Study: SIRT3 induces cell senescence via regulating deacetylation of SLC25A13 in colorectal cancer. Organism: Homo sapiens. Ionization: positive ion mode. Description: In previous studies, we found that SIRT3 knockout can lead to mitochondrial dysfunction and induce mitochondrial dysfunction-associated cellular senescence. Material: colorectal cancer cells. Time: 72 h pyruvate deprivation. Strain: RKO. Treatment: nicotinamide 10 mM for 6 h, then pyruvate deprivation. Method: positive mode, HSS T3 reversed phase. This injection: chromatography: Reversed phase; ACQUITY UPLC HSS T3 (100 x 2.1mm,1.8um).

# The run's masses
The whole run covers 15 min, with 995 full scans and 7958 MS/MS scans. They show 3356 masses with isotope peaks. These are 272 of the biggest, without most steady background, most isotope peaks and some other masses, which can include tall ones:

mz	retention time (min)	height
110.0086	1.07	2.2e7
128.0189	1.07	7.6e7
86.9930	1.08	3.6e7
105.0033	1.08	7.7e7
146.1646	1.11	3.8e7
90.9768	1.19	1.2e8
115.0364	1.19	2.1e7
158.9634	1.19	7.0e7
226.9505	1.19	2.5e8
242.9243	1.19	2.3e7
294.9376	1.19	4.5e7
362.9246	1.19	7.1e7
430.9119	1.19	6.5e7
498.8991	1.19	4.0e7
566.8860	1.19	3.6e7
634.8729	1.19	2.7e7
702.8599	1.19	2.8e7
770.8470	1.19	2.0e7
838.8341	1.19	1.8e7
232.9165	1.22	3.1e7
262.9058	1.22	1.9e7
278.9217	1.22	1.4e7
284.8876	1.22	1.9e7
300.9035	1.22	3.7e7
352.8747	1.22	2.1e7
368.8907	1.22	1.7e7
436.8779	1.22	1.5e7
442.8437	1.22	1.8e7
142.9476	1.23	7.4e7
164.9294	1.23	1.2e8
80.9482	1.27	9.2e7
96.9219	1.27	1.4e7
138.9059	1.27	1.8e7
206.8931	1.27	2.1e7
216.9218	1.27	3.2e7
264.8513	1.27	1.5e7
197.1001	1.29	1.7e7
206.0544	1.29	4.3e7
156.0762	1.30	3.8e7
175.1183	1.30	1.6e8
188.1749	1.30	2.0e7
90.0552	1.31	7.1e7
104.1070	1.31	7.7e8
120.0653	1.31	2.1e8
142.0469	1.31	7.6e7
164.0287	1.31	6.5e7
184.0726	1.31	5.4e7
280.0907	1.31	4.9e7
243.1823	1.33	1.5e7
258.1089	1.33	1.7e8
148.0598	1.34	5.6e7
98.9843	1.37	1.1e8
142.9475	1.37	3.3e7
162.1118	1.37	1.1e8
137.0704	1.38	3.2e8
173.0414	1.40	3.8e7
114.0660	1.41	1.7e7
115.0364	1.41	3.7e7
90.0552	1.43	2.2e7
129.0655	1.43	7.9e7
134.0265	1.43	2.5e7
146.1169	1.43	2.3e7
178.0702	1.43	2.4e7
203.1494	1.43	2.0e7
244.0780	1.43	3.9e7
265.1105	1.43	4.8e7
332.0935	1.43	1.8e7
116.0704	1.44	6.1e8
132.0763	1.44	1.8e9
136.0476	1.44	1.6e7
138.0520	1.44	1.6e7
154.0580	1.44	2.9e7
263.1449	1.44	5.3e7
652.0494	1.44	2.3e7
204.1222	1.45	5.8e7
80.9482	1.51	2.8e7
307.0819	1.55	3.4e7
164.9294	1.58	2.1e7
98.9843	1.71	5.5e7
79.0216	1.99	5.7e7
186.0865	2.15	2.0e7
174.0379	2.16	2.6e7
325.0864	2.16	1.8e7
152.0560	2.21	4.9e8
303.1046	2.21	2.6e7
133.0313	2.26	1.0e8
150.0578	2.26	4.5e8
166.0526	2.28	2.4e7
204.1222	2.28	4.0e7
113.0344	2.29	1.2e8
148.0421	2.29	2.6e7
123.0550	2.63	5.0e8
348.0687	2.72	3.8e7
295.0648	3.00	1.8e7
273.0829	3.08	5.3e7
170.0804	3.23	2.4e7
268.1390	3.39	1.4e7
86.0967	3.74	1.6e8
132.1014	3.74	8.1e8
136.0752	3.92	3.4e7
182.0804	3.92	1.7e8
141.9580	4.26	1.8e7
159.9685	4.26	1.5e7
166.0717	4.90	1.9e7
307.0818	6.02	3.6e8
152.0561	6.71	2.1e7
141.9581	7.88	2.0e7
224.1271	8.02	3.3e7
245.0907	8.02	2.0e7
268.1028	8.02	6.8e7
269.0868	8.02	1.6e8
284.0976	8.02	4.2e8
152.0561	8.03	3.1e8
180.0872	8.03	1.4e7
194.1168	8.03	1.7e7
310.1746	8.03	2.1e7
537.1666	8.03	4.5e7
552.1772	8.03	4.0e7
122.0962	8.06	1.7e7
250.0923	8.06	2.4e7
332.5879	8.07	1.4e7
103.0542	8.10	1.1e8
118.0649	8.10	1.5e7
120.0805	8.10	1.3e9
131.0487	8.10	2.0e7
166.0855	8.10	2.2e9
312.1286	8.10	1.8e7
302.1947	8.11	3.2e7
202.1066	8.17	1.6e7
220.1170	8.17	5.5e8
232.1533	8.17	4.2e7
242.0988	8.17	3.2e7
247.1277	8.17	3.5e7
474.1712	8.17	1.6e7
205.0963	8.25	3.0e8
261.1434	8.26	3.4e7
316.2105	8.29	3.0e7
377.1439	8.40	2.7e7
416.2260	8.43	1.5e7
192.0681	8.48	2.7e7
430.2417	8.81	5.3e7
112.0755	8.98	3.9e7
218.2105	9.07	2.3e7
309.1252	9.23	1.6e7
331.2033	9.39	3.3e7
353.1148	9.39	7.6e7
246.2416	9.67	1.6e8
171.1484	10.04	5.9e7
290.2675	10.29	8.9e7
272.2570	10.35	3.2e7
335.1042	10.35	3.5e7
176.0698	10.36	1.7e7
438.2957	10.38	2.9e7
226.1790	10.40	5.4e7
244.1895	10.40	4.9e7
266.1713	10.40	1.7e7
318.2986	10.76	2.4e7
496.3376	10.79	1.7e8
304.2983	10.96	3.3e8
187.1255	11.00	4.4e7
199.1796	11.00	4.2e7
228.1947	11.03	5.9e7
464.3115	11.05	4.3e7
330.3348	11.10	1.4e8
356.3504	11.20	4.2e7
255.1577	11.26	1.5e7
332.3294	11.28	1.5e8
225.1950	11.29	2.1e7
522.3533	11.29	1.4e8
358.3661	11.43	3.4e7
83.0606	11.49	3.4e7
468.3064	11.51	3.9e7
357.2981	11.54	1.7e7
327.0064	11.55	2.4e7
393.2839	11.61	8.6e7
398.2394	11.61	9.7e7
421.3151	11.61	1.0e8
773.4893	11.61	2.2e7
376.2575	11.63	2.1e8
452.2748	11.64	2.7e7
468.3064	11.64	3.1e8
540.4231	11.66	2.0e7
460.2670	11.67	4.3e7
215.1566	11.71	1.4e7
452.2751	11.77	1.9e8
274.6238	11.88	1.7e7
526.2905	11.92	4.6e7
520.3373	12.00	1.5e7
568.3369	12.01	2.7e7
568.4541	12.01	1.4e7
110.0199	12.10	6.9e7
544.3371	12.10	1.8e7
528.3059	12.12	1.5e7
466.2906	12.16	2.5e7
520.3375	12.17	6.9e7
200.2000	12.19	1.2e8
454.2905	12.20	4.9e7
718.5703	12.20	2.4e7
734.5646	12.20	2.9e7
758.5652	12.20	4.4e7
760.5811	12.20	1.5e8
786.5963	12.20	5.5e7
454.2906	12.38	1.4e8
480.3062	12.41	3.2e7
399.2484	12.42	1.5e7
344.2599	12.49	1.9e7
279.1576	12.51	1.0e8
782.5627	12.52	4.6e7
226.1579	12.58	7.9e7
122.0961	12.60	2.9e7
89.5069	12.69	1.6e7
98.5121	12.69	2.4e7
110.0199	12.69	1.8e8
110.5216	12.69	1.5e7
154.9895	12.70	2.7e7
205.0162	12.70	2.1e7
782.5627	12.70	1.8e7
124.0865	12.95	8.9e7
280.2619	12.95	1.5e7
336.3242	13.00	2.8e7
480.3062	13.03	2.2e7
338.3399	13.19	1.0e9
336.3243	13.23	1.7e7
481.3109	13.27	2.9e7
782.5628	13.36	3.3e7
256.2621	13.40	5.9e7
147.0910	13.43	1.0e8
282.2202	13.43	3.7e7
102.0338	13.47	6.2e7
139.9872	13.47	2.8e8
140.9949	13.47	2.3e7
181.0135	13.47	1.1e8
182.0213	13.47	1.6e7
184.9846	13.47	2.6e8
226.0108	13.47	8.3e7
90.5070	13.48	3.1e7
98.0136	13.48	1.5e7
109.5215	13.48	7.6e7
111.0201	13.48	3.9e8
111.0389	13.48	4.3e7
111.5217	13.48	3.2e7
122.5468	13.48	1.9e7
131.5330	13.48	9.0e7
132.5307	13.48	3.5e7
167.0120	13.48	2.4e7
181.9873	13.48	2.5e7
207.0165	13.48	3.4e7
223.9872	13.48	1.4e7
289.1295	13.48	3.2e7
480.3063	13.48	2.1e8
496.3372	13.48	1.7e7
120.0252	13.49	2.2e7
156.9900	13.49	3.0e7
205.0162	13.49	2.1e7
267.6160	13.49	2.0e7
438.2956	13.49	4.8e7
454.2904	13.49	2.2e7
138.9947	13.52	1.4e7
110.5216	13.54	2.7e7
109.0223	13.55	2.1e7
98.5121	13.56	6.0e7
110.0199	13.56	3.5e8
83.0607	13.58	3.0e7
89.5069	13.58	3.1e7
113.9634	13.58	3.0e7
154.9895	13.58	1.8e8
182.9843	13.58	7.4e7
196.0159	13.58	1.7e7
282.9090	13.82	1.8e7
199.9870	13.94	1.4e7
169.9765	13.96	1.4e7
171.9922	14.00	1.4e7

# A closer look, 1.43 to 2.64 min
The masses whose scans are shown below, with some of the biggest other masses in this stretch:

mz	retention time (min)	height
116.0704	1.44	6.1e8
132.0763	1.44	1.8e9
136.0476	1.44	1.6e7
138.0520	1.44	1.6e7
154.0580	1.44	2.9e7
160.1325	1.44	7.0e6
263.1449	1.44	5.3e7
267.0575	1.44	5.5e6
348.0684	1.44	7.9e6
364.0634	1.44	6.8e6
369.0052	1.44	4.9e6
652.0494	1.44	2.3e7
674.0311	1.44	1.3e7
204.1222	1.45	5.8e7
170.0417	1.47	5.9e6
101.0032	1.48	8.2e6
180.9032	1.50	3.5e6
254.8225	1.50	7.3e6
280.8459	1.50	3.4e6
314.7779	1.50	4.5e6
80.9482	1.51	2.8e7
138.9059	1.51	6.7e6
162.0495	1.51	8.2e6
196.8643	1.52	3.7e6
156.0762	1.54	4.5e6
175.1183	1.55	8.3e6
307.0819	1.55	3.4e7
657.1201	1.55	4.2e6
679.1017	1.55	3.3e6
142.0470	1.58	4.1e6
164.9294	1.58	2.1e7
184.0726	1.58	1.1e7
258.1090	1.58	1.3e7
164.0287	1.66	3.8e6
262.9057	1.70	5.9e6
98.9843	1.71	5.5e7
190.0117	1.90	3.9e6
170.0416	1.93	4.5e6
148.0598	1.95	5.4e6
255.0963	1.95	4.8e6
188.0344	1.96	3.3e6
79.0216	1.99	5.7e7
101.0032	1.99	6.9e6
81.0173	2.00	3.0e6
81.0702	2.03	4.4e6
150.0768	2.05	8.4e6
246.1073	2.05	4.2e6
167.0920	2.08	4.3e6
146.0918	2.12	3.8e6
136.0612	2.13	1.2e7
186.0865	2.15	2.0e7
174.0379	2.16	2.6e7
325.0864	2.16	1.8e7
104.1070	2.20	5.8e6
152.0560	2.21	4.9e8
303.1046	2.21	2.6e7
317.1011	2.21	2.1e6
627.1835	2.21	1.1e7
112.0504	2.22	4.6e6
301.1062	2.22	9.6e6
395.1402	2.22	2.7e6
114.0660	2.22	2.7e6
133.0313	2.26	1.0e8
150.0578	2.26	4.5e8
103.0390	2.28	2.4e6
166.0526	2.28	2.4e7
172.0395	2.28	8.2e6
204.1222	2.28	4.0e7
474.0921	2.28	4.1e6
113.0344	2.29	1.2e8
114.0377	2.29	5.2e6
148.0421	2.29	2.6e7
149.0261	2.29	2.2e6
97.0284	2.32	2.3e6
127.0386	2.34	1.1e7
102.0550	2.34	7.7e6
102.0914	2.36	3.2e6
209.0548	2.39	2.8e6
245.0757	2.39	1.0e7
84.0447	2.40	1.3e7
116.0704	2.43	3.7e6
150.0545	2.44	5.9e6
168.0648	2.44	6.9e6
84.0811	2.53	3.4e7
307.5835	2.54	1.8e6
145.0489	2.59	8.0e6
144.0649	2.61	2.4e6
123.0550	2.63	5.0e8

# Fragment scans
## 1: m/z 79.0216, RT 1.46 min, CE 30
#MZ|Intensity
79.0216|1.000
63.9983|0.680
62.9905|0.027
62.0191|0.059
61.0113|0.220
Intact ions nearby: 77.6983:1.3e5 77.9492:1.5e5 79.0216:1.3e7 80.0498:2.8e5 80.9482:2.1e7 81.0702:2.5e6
Tentative composition C2H7OS+.
Peak formulas, by exact mass:
  61.0113 C2H5S+ (H2O lost)
  79.0216 C2H7OS+ precursor
Candidates for C2H6OS [M+H]+, with the chance of each:
  Dimethyl sulfoxide, C[S+](C)[O-] (41%)
  2-Mercaptoethanol, OCCS (4%)
  something else (55%)

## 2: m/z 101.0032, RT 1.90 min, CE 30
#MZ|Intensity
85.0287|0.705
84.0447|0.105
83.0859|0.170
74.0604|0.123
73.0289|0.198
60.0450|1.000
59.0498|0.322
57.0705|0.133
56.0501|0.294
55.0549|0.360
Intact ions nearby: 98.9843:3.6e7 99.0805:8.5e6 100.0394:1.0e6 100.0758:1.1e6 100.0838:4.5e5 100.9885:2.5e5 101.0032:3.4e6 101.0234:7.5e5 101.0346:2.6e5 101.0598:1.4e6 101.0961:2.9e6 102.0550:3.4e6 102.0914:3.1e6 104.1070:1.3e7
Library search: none. Formula: undetermined. The spectrum may be mixed.

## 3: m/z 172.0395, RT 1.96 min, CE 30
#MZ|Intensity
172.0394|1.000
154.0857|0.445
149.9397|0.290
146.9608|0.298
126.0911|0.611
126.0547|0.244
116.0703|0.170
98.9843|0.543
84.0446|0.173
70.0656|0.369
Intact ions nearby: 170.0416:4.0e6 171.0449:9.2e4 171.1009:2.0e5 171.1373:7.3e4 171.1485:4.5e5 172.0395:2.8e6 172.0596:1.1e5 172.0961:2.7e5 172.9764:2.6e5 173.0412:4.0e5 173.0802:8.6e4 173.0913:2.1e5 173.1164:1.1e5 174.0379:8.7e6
Tentative composition C5H11NNaO2S+. This ion alone may not settle the call.

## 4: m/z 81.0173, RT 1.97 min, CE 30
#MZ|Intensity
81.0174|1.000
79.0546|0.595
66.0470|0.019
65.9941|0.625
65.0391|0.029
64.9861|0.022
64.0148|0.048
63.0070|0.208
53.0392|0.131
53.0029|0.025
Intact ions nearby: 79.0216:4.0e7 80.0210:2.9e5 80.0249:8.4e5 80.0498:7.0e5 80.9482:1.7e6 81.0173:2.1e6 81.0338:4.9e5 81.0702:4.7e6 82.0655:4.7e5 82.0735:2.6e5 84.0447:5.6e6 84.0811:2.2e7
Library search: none. Formula: undetermined. Mass differences fit H2O to 63.0070. The spectrum may be mixed.

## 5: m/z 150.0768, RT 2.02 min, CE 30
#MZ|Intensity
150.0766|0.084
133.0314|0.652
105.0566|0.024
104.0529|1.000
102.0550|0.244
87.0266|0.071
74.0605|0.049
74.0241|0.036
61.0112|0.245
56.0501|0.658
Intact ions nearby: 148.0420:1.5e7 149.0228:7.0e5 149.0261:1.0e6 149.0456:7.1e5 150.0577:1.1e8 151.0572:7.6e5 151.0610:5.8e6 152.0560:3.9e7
Tentative composition C6H8N5+. Some main peaks are unassigned, so the spectrum may be mixed. The spectrum may be mixed.

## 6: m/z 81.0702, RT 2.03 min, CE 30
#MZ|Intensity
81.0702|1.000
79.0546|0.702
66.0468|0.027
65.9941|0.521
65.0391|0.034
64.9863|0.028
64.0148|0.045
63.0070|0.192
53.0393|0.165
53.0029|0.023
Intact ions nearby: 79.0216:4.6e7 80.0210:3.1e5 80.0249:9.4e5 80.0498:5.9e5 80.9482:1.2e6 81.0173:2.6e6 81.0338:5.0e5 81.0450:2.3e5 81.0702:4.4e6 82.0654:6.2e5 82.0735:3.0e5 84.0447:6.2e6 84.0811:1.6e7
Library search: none. Formula: undetermined. By mass alone: 79.0546 C6H7+. The spectrum may be mixed.

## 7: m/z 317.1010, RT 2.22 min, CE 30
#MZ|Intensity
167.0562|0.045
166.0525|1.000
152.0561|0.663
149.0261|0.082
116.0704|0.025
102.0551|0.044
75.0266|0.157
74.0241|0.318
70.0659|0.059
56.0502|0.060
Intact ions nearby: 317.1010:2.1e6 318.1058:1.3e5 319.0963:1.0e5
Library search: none. Formula: undetermined. By mass alone: 74.0241 C2H4NO2+.

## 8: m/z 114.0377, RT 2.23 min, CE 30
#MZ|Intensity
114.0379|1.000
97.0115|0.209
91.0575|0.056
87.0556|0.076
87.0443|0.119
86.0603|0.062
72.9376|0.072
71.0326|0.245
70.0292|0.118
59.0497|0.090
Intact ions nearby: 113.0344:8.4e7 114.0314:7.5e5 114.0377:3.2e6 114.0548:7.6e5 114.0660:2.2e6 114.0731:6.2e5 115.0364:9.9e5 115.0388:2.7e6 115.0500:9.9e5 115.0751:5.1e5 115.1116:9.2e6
Tentative composition C4H5N2O2+. The selected precursor is its M+1 isotope peak. The spectrum may be mixed.

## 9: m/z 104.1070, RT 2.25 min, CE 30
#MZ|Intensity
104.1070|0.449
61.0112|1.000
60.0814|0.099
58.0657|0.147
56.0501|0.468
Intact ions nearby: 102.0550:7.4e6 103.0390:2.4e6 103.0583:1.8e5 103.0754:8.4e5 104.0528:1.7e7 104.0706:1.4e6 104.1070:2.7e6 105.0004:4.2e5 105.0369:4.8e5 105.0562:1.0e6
Ion formula C5H14NO+; adduct and structure open. The spectrum may be mixed.

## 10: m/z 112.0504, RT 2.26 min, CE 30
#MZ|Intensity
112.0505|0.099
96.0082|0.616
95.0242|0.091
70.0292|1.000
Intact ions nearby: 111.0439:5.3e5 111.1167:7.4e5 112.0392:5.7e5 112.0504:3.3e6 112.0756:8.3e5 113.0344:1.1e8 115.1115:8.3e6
[M+H]+ of C4H5N3O, probably Isocytosine, Nc1nc(=O)cc[nH]1. Likely class: Diazines.
Peak formulas, by exact mass:
  70.0292 C3H4NO+ (CH2N2 lost)
  95.0242 C4H3N2O+ (NH3 lost)
  112.0505 C4H6N3O+ precursor
Candidates for C4H5N3O [M+H]+, with the chance of each:
  Isocytosine, Nc1nc(=O)cc[nH]1 (72%)
  4-amino-5H-pyrimidin-2-one, NC1=NC(=O)N=CC1 (8%)
  something else (20%)

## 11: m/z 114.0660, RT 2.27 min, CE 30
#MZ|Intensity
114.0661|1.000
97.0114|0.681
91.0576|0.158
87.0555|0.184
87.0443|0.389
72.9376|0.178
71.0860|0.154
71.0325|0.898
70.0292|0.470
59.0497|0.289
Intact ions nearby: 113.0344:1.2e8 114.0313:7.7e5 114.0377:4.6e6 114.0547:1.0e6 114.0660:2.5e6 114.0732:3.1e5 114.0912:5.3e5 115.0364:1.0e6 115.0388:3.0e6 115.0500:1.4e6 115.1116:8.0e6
Tentative composition C4H8N3O+. The spectrum may be mixed.

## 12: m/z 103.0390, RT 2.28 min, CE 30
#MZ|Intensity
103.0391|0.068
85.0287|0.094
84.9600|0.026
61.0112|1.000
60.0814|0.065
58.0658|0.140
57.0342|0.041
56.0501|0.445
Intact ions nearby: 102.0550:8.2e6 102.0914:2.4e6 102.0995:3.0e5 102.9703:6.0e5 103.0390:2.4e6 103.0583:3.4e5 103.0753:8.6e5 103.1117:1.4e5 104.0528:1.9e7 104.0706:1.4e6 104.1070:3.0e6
Ion formula C4H7O3+; adduct and structure open. This ion alone may not settle the call. Some main peaks are unassigned, so the spectrum may be mixed.

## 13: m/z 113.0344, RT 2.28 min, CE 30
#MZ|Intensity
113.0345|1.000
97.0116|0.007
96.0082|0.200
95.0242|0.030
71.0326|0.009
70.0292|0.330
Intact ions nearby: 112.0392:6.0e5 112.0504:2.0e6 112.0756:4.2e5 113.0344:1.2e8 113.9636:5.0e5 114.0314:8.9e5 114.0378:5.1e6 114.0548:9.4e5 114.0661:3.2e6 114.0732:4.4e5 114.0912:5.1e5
[M+H]+ of C4H4N2O2; probably Uracil, O=c1cc[nH]c(=O)[nH]1 or a near isomer.
Peak formulas, by exact mass:
  70.0292 C3H4NO+ (HNCO lost)
  95.0242 C4H3N2O+ (H2O lost)
  96.0082 C4H2NO2+ (NH3 lost)
  113.0345 C4H5N2O2+ precursor
Candidates for C4H4N2O2 [M+H]+, with the chance of each:
  Uracil, O=c1cc[nH]c(=O)[nH]1 (40%)
  something else (60%)

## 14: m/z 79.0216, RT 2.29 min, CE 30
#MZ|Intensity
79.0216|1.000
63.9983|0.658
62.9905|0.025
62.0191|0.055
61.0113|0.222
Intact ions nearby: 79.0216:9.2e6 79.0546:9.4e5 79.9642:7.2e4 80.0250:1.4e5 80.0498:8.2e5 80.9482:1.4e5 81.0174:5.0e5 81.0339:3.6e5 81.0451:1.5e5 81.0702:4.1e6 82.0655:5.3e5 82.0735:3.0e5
Tentative composition C2H7OS+.
Peak formulas, by exact mass:
  61.0113 C2H5S+ (H2O lost)
  79.0216 C2H7OS+ precursor
Candidates for C2H6OS [M+H]+, with the chance of each:
  Dimethyl sulfoxide, C[S+](C)[O-] (41%)
  2-Mercaptoethanol, OCCS (4%)
  something else (55%)

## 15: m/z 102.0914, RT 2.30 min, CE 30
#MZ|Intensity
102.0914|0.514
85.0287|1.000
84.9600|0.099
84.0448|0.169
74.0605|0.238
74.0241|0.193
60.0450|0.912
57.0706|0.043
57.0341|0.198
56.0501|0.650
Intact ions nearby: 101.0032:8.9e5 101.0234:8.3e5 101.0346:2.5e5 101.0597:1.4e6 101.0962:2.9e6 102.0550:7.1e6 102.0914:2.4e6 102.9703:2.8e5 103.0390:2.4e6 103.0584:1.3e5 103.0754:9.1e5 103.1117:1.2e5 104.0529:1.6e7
Ion formula C5H12NO+; adduct and structure open. The spectrum may be mixed.
Peak formulas, by exact mass:
  56.0501 C3H6N+ (C2H6O lost)
  57.0341 C3H5O+ (C2H7N lost)
  57.0706 C4H9+ (CH3NO lost)
  60.0450 C2H6NO+ (C3H6 lost)
  74.0605 C3H8NO+ (C2H4 lost)
  102.0914 C5H12NO+ precursor

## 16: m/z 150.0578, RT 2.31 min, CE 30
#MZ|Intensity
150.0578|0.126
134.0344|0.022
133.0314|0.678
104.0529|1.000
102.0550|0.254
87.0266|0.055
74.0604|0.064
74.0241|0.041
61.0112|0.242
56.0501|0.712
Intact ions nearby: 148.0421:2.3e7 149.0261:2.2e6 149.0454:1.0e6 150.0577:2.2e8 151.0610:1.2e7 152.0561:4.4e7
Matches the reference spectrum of Methionine. Formula C5H11NO2S, ion [M+H]+, structure CSCCC(N)C(=O)O.
Peak formulas, by exact mass:
  56.0501 C3H6N+ (C2H6O2S lost)
  61.0112 C2H5S+ (C3H7NO2 lost)
  74.0241 C2H4NO2+ (C3H8S lost)
  74.0604 C3H8NO+ (C2H4OS lost)
  87.0266 C4H7S+ (CH5NO2 lost)
  102.0550 C4H8NO2+ (CH4S lost)
  104.0529 C4H10NS+ (CH2O2 lost)
  133.0314 C5H9O2S+ (NH3 lost)
  150.0578 C5H12NO2S+ precursor

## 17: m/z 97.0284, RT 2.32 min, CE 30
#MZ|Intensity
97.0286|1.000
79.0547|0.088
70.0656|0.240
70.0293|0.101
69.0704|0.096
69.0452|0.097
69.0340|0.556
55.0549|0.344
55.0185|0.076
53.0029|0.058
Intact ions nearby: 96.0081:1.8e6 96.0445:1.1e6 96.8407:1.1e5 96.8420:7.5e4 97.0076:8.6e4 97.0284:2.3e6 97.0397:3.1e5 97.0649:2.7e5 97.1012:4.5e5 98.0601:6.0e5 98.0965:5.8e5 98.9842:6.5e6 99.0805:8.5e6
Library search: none. Formula: undetermined. Mass differences fit CO to 69.0340, C2H2O to 55.0185. By mass alone: 69.0340 C4H5O+.

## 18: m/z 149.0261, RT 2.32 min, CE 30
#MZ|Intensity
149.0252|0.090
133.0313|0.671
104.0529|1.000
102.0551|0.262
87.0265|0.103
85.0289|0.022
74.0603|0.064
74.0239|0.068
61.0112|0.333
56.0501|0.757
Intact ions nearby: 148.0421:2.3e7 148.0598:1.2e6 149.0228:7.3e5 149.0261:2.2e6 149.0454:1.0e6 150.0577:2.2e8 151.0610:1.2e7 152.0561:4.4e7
Ion formula C5H9O3S+; adduct and structure open. This ion alone may not settle the call. Some main peaks are unassigned, so the spectrum may be mixed. The spectrum may be mixed.

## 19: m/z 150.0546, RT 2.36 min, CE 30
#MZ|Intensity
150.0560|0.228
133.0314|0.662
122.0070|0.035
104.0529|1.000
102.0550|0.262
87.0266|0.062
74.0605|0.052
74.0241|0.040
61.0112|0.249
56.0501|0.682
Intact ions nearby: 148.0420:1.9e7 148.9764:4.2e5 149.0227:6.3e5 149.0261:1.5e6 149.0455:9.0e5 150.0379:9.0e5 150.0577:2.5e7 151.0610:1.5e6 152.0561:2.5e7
Ion formula C8H8NO2+; adduct and structure open. This ion alone may not settle the call. The spectrum may be mixed.

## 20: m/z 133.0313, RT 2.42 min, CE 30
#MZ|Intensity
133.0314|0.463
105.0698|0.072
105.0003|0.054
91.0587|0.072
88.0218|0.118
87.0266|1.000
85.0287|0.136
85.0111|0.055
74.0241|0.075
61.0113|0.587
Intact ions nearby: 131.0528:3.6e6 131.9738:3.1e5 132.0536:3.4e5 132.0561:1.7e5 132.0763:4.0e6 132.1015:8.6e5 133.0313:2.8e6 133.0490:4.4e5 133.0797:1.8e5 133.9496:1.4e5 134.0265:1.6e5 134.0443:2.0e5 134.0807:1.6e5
Elutes with scan 16, and together they fit one molecule, C5H11NO2S, as [M+H]+ there and [M+H-NH3]+ here. So this ion is probably C5H9O2S+.
Peak formulas, by exact mass:
  61.0113 C2H5S+ (C3H4O2 lost)
  85.0111 C4H5S+ (CH4O2 lost)
  85.0287 C4H5O2+ (CH4S lost)
  87.0266 C4H7S+ (CH2O2 lost)
  105.0003 C3H5O2S+ (C2H4 lost)
  133.0314 C5H9O2S+ precursor
Candidates for C5H8O2S [M+H]+, with the chance of each:
  3-methylsulfanyloxolan-2-one, CSC1CCOC1=O (42%)
  something else (58%)

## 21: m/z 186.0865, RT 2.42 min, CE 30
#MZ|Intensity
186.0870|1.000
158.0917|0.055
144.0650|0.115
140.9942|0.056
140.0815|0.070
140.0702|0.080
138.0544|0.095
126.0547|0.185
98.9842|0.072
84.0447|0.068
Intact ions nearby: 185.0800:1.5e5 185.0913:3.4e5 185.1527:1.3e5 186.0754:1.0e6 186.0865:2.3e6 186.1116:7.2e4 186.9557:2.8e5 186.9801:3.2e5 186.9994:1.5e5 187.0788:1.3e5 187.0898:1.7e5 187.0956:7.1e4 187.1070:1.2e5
Ion formula C7H12N3O3+; adduct and structure open.
Peak formulas, by exact mass:
  84.0447 C4H6NO+ (C3H6N2O2 lost)
  126.0547 C6H8NO2+ (CH4N2O lost)
  140.0815 C6H10N3O+ (CH2O2 lost)
  144.0650 C6H10NO3+ (CH2N2 lost)
  158.0917 C6H12N3O2+ (CO lost)
  186.0870 C7H12N3O3+ precursor

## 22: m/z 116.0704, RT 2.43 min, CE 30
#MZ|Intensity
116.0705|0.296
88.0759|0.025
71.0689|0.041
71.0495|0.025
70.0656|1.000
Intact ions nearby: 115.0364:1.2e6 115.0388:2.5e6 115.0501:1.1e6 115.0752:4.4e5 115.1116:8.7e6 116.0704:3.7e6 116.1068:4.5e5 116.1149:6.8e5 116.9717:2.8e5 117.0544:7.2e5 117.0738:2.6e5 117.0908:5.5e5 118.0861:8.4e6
C5H9NO2, seen as [M+H]+; assigned to Proline, O=C(O)C1CCCN1.
Peak formulas, by exact mass:
  70.0656 C4H8N+ pyrrolinium (proline/pyrrolidine immonium)
  116.0705 C5H10NO2+ precursor
Candidates for C5H9NO2 [M+H]+, with the chance of each:
  Proline, O=C(O)C1CCCN1 (91%)
  something else (9%)

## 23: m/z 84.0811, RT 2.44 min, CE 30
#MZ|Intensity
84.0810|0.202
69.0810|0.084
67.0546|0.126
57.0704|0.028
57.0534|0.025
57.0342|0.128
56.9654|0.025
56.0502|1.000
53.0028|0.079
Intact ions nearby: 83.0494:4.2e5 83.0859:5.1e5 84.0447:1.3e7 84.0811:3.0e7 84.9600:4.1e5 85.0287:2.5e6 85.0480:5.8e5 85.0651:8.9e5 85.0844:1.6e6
Ion C5H10N+, likely [M+H]+ of C5H9N; structure open.
Peak formulas, by exact mass:
  56.0502 C3H6N+ (C2H4 lost)
  67.0546 C5H7+ (NH3 lost)
  84.0810 C5H10N+ precursor
Candidates for C5H9N [M+H]+, with the chance of each:
  Pentanenitrile, CCCCC#N (31%)
  2-methyl-3-methylideneazetidine, C=C1CNC1C (4%)
  something else (65%)

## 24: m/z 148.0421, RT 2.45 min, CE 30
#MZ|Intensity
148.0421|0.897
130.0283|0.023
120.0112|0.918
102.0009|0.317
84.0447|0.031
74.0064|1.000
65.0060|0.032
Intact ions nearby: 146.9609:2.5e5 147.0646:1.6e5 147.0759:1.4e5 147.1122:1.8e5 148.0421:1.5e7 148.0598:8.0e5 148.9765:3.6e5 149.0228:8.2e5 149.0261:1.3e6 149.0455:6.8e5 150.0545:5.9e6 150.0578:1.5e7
Ion formula C5H10NO2S+; adduct and structure open.
Peak formulas, by exact mass:
  74.0064 C2H4NS+ (C3H6O2 lost)
  102.0009 C3H4NOS+ (C2H6O lost)
  120.0112 C3H6NO2S+ (C2H4 lost)
  148.0421 C5H10NO2S+ precursor

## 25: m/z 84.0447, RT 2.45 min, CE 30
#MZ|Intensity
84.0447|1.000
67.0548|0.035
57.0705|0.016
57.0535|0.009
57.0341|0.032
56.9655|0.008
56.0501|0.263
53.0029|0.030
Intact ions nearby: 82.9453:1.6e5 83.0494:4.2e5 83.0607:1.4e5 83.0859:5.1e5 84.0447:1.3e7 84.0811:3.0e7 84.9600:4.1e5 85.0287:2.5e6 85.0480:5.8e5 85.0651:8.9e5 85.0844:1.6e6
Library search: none. Formula: undetermined. Mass differences fit CO to 56.0501. The spectrum may be mixed.

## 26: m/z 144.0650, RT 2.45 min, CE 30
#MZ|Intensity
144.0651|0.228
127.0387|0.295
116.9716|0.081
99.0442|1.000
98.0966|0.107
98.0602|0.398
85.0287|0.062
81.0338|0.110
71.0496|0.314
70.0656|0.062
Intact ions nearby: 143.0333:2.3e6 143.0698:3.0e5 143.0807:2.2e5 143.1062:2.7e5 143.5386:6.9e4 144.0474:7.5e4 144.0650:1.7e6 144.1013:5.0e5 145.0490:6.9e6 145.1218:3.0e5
Ion formula C6H10NO3+; adduct and structure open.
Peak formulas, by exact mass:
  71.0496 C4H7O+ (C2H3NO2 lost)
  81.0338 C5H5O+ (CH5NO2 lost)
  85.0287 C4H5O2+ (C2H5NO lost)
  99.0442 C5H7O2+ (CH3NO lost)
  127.0387 C6H7O3+ (NH3 lost)
  144.0651 C6H10NO3+ precursor

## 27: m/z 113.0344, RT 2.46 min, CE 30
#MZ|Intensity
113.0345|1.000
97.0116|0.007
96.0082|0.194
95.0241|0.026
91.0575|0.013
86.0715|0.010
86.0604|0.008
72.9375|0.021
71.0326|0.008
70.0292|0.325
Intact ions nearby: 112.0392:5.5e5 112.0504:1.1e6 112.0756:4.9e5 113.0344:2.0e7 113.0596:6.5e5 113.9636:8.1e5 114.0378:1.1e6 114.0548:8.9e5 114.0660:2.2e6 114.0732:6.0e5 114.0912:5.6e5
Level 2: Uracil | C4H4N2O2 | [M+H]+ | O=c1cc[nH]c(=O)[nH]1 Regioisomers cannot be ruled out by MS2.
Peak formulas, by exact mass:
  70.0292 C3H4NO+ (HNCO lost)
  95.0241 C4H3N2O+ (H2O lost)
  96.0082 C4H2NO2+ (NH3 lost)
  113.0345 C4H5N2O2+ precursor

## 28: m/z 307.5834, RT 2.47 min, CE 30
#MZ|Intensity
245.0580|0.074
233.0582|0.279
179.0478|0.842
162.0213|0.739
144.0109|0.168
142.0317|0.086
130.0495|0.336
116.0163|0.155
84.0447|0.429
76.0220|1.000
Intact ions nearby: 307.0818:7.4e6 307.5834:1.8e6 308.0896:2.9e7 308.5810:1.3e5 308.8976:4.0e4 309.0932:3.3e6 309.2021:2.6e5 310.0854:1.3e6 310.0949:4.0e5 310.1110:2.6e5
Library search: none. Formula: undetermined. By mass alone: 84.0447 C4H6NO+. Commonly read as 84.0447 (glutamate or glutamine fragment), though other structures fit. The spectrum may be mixed.

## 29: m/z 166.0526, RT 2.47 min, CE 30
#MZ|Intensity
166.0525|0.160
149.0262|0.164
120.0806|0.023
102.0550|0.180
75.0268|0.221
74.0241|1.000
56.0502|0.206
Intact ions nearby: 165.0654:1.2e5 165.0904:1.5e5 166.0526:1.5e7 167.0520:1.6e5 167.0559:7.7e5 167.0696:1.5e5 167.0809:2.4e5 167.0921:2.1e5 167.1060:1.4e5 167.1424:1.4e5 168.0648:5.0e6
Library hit: Methionine sulfoxide; C5H11NO3S; [M+H]+; CS(=O)CCC(N)C(=O)O.
Peak formulas, by exact mass:
  56.0502 C3H6N+ (C2H6O3S lost)
  74.0241 C2H4NO2+ (C3H8OS lost)
  102.0550 C4H8NO2+ (CH4OS lost)
  149.0262 C5H9O3S+ (NH3 lost)
  166.0525 C5H12NO3S+ precursor

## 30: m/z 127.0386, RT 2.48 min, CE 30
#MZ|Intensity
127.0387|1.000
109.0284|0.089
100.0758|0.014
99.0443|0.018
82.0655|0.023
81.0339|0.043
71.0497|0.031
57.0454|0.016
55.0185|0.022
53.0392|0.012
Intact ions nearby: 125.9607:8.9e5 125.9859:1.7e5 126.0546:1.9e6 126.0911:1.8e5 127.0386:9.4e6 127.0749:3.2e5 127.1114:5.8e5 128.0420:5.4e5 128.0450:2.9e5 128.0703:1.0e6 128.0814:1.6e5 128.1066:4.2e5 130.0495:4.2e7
Ion formula C6H7O3+; adduct and structure open.
Peak formulas, by exact mass:
  53.0392 C4H5+ (C2H2O3 lost)
  55.0185 C3H3O+ (C3H4O2 lost)
  71.0497 C4H7O+ (C2O2 lost)
  81.0339 C5H5O+ (CH2O2 lost)
  99.0443 C5H7O2+ (CO lost)
  109.0284 C6H5O2+ (H2O lost)
  127.0387 C6H7O3+ precursor

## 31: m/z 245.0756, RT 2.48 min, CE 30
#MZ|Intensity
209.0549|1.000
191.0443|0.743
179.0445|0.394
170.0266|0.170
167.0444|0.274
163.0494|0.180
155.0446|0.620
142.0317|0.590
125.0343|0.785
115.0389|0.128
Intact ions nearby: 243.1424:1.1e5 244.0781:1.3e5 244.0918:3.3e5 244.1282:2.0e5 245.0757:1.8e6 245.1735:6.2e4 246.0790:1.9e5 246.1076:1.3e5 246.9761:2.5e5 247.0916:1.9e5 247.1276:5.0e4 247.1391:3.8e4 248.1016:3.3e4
C9H12N2O6, [M+H]+: Pseudouridine or an isomer (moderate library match). [nH]1c(=O)[nH]cc(C2OC(CO)C(O)C2O)c1=O.
Peak formulas, by exact mass:
  125.0343 C5H5N2O2+ (C4H8O4 lost)
  155.0446 C6H7N2O3+ (C3H6O3 lost)
  163.0494 C8H7N2O2+
  167.0444 C7H7N2O3+ (C2H6O3 lost)
  179.0445 C8H7N2O3+
  191.0443 C9H7N2O3+ (3 H2O lost)
  209.0549 C9H9N2O4+ (2 H2O lost)

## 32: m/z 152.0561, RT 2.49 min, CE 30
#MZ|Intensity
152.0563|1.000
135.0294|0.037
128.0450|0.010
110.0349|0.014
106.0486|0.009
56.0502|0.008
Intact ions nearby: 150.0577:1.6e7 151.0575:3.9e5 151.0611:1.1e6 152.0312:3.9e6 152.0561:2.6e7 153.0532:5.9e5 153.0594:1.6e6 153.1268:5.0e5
Ion formula C5H6N5O+; adduct and structure open.
Peak formulas, by exact mass:
  56.0502 C3H6N+ (C2N4O lost)
  110.0349 C4H4N3O+ (CH2N2 lost)
  135.0294 C5H3N4O+ (NH3 lost)
  152.0563 C5H6N5O+ precursor

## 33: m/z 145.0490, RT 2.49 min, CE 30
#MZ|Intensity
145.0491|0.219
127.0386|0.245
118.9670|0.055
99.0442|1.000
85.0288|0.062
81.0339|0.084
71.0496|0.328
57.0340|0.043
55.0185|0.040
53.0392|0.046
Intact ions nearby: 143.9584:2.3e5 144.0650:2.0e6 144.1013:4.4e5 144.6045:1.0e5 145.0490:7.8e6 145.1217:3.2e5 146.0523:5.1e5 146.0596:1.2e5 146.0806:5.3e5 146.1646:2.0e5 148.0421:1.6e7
Ion formula C6H9O4+; adduct and structure open. May be an in-source fragment.
Peak formulas, by exact mass:
  53.0392 C4H5+ (C2H4O4 lost)
  57.0340 C3H5O+ (C3H4O3 lost)
  71.0496 C4H7O+ (C2H2O3 lost)
  81.0339 C5H5O+ (CH2O2 + H2O lost)
  85.0288 C4H5O2+ (C2H4O2 lost)
  99.0442 C5H7O2+ (CH2O2 lost)
  127.0386 C6H7O3+ (H2O lost)
  145.0491 C6H9O4+ precursor

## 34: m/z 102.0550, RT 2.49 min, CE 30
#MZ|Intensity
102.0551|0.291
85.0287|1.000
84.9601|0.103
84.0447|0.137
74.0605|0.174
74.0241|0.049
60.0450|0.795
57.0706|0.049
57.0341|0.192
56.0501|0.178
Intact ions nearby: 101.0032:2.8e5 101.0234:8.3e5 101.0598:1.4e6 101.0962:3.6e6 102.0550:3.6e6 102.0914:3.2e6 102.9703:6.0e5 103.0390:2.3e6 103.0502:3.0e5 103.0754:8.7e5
Ion formula C4H8NO2+; adduct and structure open.
Peak formulas, by exact mass:
  56.0501 C3H6N+ (CH2O2 lost)
  57.0341 C3H5O+ (CH3NO lost)
  60.0450 C2H6NO+ (C2H2O lost)
  74.0241 C2H4NO2+ (C2H4 lost)
  74.0605 C3H8NO+ (CO lost)
  84.0447 C4H6NO+ (H2O lost)
  85.0287 C4H5O2+ (NH3 lost)
  102.0551 C4H8NO2+ precursor

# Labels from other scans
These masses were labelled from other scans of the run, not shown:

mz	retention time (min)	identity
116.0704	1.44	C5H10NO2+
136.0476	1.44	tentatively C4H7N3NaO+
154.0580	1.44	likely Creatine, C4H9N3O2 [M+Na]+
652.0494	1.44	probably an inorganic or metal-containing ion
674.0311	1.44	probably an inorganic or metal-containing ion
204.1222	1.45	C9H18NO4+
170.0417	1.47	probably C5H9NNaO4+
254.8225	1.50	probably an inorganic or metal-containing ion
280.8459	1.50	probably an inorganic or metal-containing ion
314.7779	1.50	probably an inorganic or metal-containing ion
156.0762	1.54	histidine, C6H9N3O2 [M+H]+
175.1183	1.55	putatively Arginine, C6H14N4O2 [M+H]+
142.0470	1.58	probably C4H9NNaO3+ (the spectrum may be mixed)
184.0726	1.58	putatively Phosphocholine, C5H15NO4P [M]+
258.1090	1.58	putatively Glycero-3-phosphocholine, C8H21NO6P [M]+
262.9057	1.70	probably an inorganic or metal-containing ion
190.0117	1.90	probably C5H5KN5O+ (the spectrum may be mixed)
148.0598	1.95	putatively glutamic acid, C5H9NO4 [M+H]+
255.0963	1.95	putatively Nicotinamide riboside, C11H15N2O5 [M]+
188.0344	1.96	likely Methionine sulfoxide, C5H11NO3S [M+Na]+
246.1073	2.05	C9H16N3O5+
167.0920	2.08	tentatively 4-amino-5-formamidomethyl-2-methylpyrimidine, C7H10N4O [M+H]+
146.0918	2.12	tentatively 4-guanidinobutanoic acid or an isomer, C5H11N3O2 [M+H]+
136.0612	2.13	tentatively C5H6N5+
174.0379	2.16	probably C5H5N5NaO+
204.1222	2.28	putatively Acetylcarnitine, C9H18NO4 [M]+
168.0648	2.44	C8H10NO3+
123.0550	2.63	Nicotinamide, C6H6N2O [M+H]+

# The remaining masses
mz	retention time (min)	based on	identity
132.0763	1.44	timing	probably [M+H]+ of the molecule that gives 154.0580 (likely Creatine)
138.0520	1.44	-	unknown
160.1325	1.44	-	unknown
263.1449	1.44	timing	probably [2M+H]+ of the molecule that gives 154.0580 (likely Creatine)
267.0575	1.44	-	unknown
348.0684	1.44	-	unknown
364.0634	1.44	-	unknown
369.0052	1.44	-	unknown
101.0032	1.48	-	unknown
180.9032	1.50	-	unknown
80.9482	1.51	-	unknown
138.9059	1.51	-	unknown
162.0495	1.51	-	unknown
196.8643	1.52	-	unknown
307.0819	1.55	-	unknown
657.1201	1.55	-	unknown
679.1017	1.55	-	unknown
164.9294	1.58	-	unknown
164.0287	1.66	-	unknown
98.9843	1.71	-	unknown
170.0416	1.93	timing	probably [M+Na]+ of the molecule that gives 148.0598 (putatively glutamic acid)
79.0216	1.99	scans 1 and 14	tentatively C2H7OS+
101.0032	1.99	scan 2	unknown
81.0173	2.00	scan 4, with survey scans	probably an isotope peak of 79.0216
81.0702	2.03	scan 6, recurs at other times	unknown (perhaps background, or a peak's tail)
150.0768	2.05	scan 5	tentatively C6H8N5+ (the spectrum may be mixed)
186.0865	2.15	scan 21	C7H12N3O3+
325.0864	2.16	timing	probably [2M+Na]+ of the molecule that gives 174.0379 (C5H5N5O)
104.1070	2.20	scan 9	probably C5H14NO+ (the spectrum may be mixed)
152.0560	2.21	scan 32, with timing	probably [M+H]+ of the molecule that gives 174.0379 (C5H5N5O)
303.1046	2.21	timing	probably [2M+H]+ of the molecule that gives 174.0379 (C5H5N5O)
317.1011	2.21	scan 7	unknown
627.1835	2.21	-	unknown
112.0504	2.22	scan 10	likely Isocytosine, C4H5N3O [M+H]+
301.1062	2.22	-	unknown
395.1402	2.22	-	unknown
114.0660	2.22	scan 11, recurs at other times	tentatively C4H8N3O+ (the spectrum may be mixed) (perhaps background, or a peak's tail)
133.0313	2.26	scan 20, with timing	probably [M+H-NH3]+ of the molecule that gives 150.0578 (putatively Methionine)
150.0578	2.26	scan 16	putatively Methionine, C5H11NO2S [M+H]+
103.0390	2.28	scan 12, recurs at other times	probably C4H7O3+ (the spectrum may be mixed) (perhaps background, or a peak's tail)
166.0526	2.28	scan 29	putatively Methionine sulfoxide, C5H11NO3S [M+H]+
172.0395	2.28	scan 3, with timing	probably [M+Na]+ of the molecule that gives 150.0578 (putatively Methionine)
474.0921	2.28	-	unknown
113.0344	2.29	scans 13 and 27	likely Uracil or an isomer, C4H4N2O2 [M+H]+
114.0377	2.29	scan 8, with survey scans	probably an isotope peak of 113.0344
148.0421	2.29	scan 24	C5H10NO2S+
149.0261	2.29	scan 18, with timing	probably [M+H-NH3]+ of the molecule that gives 166.0526 (putatively Methionine sulfoxide)
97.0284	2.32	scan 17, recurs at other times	unknown (perhaps background, or a peak's tail)
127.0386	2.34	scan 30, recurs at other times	C6H7O3+ (perhaps background, or a peak's tail)
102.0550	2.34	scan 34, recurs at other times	C4H8NO2+ (perhaps background, or a peak's tail)
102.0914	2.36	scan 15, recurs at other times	C5H12NO+ (the spectrum may be mixed) (perhaps background, or a peak's tail)
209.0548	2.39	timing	probably [M+H-2H2O]+ of the molecule that gives 245.0757 (tentatively Pseudouridine or an isomer)
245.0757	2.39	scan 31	tentatively Pseudouridine or an isomer, C9H12N2O6 [M+H]+
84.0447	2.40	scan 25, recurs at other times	unknown (perhaps background, or a peak's tail)
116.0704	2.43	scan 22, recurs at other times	Proline, C5H9NO2 [M+H]+ (perhaps background, or a peak's tail)
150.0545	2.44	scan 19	probably C8H8NO2+ (the spectrum may be mixed)
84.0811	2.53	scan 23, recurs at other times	probably C5H9N [M+H]+ (perhaps background, or a peak's tail)
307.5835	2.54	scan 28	unknown
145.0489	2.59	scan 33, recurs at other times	C6H9O4+ (perhaps background, or a peak's tail)
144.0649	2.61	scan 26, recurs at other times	C6H10NO3+ (perhaps background, or a peak's tail)

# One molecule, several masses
- At 1.44 min, 3 masses probably come from one molecule, likely Creatine (C4H9N3O2): 154.0580 [M+Na]+, 132.0763 [M+H]+ and 263.1449 [2M+H]+.
- At 1.95 min, 2 masses probably come from one molecule, putatively glutamic acid (C5H9NO4): 148.0598 [M+H]+ and 170.0416 [M+Na]+.
- At 2.16 min, 4 masses probably come from one molecule, C5H5N5O: 174.0379 [M+Na]+, 152.0560 [M+H]+, 303.1046 [2M+H]+ and 325.0864 [2M+Na]+.
- At 2.26 min, 3 masses probably come from one molecule, putatively Methionine (C5H11NO2S): 150.0578 [M+H]+, 172.0395 [M+Na]+ and 133.0313 [M+H-NH3]+.
- At 2.28 min, 2 masses probably come from one molecule, putatively Methionine sulfoxide (C5H11NO3S): 166.0526 [M+H]+ and 149.0261 [M+H-NH3]+.
- At 2.39 min, 2 masses probably come from one molecule, tentatively Pseudouridine or an isomer (C9H12N2O6): 245.0757 [M+H]+ and 209.0548 [M+H-2H2O]+.